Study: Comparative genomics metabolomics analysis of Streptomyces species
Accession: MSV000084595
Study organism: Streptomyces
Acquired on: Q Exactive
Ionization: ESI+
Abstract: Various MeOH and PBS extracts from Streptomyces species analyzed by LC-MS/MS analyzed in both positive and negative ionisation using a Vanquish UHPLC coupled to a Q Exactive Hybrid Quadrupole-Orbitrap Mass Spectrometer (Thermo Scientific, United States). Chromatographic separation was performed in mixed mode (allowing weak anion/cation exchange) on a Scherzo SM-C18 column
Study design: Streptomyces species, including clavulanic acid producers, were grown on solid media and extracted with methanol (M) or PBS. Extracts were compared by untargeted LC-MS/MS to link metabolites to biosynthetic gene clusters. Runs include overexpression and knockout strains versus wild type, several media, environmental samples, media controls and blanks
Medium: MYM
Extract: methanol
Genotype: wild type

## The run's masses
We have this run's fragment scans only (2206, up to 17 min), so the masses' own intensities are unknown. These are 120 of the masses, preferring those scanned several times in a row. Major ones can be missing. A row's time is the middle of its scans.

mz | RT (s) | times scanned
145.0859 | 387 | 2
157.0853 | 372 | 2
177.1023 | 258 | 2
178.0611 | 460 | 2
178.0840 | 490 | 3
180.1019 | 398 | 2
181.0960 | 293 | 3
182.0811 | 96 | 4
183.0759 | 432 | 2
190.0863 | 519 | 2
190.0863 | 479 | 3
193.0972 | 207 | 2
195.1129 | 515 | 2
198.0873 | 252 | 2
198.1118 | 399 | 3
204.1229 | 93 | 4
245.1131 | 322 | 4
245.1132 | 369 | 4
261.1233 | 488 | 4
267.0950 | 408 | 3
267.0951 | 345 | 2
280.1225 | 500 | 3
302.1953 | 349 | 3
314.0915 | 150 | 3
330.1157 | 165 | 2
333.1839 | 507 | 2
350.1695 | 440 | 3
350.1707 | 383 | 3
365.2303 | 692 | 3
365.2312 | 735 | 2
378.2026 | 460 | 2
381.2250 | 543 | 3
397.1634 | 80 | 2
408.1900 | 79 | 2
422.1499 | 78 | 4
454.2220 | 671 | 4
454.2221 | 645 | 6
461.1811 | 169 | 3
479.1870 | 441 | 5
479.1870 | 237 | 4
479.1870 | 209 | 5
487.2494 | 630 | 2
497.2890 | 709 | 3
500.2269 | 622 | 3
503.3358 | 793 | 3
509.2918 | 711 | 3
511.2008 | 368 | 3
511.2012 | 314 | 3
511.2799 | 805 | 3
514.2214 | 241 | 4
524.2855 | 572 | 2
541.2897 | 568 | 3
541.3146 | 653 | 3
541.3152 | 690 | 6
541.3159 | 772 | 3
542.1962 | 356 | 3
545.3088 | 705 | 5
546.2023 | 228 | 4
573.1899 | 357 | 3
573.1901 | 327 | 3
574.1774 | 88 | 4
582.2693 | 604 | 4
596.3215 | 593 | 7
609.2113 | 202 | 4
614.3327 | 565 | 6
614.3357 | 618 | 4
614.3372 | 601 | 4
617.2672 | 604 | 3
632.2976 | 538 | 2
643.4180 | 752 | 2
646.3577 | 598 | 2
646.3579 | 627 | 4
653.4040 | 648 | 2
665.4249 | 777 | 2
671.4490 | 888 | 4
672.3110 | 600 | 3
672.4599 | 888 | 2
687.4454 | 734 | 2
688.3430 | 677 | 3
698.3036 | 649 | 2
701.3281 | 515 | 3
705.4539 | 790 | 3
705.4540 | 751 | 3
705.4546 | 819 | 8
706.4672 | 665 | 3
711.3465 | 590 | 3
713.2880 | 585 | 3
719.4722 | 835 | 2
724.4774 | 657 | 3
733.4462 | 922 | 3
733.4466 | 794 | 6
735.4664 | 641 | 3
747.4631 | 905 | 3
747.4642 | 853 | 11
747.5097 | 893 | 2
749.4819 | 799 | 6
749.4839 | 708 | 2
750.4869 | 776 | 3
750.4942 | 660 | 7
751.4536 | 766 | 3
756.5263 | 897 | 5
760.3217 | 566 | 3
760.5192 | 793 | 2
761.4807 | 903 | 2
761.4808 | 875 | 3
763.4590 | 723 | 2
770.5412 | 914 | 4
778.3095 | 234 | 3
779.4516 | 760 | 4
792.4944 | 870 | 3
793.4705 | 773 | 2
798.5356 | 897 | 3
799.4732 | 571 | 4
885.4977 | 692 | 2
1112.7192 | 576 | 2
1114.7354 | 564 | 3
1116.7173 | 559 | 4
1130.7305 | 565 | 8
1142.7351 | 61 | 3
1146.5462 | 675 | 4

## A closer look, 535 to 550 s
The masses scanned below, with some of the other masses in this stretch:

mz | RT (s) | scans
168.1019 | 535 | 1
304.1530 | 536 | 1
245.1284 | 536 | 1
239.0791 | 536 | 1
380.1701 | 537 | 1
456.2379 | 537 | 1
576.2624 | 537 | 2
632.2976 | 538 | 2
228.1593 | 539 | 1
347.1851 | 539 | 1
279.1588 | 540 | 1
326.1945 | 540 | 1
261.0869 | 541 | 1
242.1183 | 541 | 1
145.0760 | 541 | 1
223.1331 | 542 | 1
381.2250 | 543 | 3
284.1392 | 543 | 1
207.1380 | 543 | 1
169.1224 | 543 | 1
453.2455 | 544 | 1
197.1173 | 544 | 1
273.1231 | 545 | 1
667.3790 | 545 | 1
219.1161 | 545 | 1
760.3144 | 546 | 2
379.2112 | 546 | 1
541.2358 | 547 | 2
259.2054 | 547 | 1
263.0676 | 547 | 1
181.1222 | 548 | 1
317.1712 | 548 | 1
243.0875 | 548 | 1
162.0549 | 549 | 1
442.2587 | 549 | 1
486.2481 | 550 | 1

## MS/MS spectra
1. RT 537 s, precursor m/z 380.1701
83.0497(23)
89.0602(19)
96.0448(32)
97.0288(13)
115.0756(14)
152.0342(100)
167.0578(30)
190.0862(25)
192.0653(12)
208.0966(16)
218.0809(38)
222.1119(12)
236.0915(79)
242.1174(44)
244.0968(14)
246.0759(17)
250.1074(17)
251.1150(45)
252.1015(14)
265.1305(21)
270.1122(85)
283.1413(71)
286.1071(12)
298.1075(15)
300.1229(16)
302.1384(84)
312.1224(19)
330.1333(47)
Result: Composition C19H26NO7+; not identified further. Estimated probability 1.00.

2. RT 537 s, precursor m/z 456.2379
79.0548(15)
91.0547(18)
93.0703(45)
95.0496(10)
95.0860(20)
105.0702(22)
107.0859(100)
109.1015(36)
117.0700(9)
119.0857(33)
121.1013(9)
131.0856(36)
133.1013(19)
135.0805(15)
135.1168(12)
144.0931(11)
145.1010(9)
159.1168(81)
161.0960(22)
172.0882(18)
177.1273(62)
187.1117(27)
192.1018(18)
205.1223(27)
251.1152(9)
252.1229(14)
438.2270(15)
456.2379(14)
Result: Composition C26H34NO6+; not identified further. Estimated probability 0.97.

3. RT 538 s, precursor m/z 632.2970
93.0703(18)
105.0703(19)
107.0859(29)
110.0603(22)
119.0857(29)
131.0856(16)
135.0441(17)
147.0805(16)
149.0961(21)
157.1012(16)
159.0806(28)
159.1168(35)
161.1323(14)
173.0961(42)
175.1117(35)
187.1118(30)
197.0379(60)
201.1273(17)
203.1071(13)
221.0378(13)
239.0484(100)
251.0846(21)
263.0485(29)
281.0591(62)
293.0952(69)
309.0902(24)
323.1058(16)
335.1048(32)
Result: Small ions: 159.1168 C12H15+, 149.0961 C10H13O+, 119.0857 C9H11+, 110.0603 C6H8NO+, 107.0859 C8H11+. Formula candidates: C36H46N3O3S2+ 0.12. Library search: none.

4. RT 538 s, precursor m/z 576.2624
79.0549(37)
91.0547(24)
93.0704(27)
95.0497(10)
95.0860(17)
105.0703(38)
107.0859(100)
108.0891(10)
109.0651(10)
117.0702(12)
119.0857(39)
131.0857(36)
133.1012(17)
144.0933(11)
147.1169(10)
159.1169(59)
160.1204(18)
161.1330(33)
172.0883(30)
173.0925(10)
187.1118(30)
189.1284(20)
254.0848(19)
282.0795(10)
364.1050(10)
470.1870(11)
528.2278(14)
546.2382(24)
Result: Small ions: 159.1169 C12H15+, 119.0857 C9H11+, 107.0859 C8H11+, 105.0703 C8H9+, 79.0549 C6H7+. No confident formula. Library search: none.

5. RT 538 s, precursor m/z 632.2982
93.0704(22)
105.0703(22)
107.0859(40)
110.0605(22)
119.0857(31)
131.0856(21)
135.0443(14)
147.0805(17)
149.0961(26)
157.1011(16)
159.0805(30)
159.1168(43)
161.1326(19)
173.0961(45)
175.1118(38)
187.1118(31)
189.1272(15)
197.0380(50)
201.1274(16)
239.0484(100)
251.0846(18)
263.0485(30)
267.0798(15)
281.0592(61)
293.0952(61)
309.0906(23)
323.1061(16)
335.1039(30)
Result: Small ions: 159.1168 C12H15+, 149.0961 C10H13O+, 119.0857 C9H11+, 110.0605 C6H8NO+, 107.0859 C8H11+. No confident formula. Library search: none.

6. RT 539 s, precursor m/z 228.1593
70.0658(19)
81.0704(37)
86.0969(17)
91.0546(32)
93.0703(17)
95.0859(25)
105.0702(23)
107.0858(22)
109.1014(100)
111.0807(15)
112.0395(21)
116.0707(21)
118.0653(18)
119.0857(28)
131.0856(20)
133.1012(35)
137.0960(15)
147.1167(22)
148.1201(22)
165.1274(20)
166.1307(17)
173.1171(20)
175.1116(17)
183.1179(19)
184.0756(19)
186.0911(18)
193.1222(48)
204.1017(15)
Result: Composition C12H22NO3+; not identified further. Estimated probability 0.99.

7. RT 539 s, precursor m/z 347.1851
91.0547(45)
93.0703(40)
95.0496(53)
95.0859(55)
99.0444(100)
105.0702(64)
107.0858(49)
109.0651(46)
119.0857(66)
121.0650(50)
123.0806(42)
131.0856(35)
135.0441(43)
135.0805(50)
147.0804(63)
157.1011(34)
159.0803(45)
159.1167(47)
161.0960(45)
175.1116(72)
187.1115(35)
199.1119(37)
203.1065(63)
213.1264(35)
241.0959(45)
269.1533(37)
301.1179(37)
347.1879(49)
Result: Composition C20H27O5+; not identified further. Estimated probability 0.99.

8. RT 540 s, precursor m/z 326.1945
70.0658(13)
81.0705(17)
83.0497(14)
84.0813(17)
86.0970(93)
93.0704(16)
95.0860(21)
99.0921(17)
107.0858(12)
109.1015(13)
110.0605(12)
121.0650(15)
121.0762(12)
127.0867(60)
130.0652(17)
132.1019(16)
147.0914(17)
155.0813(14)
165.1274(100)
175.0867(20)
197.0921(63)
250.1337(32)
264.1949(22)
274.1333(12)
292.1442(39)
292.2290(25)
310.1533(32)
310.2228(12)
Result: Small ions: 165.1274 C11H17O+, 127.0867 C6H11N2O+, 95.0860 C7H11+, 86.0970 C5H12N+, 81.0705 C6H9+. No confident formula. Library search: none.

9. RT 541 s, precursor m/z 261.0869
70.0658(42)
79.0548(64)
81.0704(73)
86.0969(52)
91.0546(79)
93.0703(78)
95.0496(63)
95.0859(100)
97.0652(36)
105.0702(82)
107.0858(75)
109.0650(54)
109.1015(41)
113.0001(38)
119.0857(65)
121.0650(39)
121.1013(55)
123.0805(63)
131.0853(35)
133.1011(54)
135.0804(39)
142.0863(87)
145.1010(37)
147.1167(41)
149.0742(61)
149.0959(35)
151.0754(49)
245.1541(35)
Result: Tentative composition C13H13N2O4+. This scan alone may not settle the call. Estimated probability 0.72.

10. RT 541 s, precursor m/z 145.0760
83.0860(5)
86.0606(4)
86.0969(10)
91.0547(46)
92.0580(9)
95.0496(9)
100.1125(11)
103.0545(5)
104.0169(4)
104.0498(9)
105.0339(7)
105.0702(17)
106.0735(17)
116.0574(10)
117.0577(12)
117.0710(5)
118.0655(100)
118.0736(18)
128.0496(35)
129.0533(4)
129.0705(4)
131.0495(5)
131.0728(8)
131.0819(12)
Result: C9H9N2+; most likely C9H8N2 as [M+H]+. No structure assigned. Estimated probability 0.98.
Possible structures for C9H8N2 [M+H]+ (probability): 3-Aminoquinoline, Nc1cnc2ccccc2c1: 21% | 5-aminoisoquinoline, Nc1cccc2cnccc12: 9% | Benzodiazepine, C1=Cc2ccccc2NN=C1: 5% | not listed: 65%

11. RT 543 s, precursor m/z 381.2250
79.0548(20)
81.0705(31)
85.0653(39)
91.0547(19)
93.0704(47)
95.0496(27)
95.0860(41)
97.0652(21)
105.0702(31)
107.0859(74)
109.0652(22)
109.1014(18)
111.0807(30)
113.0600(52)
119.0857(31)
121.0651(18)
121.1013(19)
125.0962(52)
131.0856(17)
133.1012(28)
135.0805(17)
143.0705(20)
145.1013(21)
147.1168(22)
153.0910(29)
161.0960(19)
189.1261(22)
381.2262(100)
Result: Small ions: 125.0962 C8H13O+, 113.0600 C6H9O2+, 107.0859 C8H11+, 95.0860 C7H11+, 93.0704 C7H9+. Formula candidates: C19H34NaO6+ 0.09. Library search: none.

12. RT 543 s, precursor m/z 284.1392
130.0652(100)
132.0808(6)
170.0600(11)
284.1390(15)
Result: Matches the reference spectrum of cyclo(L-Trp-L-Pro). Formula C16H17N3O2, ion [M+H]+, structure O=C1NC(Cc2c[nH]c3ccccc23)C(=O)N2CCCC12. Stereochemistry is not determined. (Organic acids and derivatives > Carboxylic acids and derivatives)

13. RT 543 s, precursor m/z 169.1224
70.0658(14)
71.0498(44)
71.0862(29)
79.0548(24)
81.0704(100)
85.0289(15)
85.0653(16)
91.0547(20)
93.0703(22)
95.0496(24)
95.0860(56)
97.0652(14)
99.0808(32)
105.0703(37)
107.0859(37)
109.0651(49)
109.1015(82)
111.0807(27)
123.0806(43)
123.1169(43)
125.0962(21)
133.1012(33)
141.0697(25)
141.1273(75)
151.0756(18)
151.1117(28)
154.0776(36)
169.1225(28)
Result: Precursor ion composition C10H17O2+; no structure assigned.

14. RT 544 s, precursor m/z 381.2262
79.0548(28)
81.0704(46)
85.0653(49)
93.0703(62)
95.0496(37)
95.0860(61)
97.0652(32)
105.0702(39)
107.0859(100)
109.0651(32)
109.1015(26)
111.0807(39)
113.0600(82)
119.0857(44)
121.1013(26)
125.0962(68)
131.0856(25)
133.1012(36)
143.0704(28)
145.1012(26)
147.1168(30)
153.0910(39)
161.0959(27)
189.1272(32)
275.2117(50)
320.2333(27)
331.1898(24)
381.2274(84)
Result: Small ions: 125.0962 C8H13O+, 113.0600 C6H9O2+, 107.0859 C8H11+, 95.0860 C7H11+, 93.0703 C7H9+. Formula candidates: C21H33O6+ 0.50. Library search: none. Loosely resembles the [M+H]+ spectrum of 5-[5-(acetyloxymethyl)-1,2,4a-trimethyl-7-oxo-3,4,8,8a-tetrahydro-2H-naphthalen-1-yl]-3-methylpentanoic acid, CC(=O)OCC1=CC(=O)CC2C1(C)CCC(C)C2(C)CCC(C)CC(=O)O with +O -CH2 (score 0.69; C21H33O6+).

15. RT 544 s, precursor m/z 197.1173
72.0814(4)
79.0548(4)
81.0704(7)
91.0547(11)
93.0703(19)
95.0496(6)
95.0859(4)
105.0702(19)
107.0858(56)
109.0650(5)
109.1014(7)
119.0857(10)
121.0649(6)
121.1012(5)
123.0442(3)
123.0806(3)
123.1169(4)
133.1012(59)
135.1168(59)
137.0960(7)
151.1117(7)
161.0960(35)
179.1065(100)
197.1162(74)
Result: [M+H]+ of Loliolide (C11H16O3); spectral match. CC1(C)CC(O)CC2(C)OC(=O)C=C12

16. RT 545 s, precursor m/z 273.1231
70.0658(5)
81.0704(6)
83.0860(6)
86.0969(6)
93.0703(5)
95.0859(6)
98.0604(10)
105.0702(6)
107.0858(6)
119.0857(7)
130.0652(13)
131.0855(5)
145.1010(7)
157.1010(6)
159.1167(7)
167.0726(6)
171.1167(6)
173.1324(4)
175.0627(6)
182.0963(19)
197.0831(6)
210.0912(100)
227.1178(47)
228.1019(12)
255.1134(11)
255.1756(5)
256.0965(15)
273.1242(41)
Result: C15H17N2O3+; most likely C15H16N2O3 as [M+H]+. No structure assigned. Estimated probability 0.90.

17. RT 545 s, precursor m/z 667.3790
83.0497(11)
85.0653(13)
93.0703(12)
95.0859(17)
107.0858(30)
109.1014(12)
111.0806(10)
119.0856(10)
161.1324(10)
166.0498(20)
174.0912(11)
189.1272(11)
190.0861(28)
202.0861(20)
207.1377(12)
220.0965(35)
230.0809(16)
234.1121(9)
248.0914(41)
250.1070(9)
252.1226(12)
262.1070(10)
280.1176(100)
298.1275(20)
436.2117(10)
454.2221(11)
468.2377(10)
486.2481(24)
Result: Small ions: 109.1014 C8H13+, 107.0858 C8H11+, 95.0859 C7H11+, 93.0703 C7H9+, 85.0653 C5H9O+. Formula candidates: C34H55N2O11+ 0.17. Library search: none.

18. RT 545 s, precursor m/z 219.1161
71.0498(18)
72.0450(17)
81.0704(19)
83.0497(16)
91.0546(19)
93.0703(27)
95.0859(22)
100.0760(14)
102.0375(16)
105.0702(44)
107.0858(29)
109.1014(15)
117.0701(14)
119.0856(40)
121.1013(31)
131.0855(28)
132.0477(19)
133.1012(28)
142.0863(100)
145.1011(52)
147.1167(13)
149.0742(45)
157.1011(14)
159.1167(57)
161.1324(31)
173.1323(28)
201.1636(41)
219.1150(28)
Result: Tentatively N-[3-oxo-3-(2-sulfanylethylamino)propyl]butanamide, CCCC(=O)NCCC(=O)NCCS (C9H18N2O2S, [M+H]+). Estimated probability 0.54.
Possible structures for C9H18N2O2S [M+H]+ (probability): N-[3-oxo-3-(2-sulfanylethylamino)propyl]butanamide, CCCC(=O)NCCC(=O)NCCS: 54% | not listed: 46%

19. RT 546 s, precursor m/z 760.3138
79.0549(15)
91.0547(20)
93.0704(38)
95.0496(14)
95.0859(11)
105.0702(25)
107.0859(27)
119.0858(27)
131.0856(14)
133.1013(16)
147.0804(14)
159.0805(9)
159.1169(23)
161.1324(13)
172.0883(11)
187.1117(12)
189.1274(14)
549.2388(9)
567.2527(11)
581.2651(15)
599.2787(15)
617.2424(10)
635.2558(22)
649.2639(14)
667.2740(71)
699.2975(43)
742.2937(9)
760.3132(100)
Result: Small ions: 159.1169 C12H15+, 119.0858 C9H11+, 107.0859 C8H11+, 105.0702 C8H9+, 93.0704 C7H9+. No confident formula. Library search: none.

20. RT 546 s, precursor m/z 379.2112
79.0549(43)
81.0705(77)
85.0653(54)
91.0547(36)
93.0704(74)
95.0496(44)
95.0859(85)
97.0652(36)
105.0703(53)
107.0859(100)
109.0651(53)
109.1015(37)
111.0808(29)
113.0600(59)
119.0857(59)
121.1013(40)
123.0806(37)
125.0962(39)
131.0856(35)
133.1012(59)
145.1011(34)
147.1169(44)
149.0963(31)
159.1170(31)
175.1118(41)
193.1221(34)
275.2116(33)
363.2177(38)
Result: Best formula C21H30O6 as [M+H]+; not identified further.

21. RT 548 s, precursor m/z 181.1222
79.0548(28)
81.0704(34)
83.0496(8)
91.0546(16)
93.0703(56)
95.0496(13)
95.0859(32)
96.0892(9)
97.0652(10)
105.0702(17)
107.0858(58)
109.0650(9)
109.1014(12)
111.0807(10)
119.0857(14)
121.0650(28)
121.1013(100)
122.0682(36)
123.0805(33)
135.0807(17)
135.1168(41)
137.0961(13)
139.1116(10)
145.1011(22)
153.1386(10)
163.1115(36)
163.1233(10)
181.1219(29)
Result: Composition C11H17O2+; not identified further. Estimated probability 1.00.

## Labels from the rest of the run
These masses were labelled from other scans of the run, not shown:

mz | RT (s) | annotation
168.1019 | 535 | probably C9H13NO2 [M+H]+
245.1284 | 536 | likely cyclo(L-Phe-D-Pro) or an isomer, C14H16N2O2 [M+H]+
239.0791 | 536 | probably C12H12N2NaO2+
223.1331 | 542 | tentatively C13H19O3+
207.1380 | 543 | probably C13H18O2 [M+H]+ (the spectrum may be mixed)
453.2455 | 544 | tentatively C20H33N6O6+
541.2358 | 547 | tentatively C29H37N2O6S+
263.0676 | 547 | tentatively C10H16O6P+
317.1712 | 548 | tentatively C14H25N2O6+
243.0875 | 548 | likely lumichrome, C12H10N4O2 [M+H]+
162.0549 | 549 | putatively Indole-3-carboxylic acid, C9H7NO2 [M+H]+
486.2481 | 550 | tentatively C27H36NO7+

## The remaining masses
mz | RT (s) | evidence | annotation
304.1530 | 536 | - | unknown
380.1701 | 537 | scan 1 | C19H26NO7+
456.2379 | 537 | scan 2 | C26H34NO6+
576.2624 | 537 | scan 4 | unknown
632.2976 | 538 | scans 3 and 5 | unknown
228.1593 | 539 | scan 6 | C12H22NO3+
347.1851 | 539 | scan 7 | C20H27O5+
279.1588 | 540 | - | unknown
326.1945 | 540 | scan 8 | unknown
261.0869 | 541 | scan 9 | tentatively C13H13N2O4+
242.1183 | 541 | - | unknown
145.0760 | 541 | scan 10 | probably C9H8N2 [M+H]+
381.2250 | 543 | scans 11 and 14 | unknown
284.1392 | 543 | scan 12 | putatively cyclo(L-Trp-L-Pro), C16H17N3O2 [M+H]+
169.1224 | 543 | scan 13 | C10H17O2+
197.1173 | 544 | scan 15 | putatively Loliolide, C11H16O3 [M+H]+
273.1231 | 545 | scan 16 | probably C15H16N2O3 [M+H]+
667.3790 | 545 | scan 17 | unknown
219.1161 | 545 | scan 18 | tentatively N-[3-oxo-3-(2-sulfanylethylamino)propyl]butanamide, C9H18N2O2S [M+H]+
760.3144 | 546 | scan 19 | unknown
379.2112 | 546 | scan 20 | probably C21H30O6 [M+H]+
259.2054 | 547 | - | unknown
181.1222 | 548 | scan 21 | C11H17O2+
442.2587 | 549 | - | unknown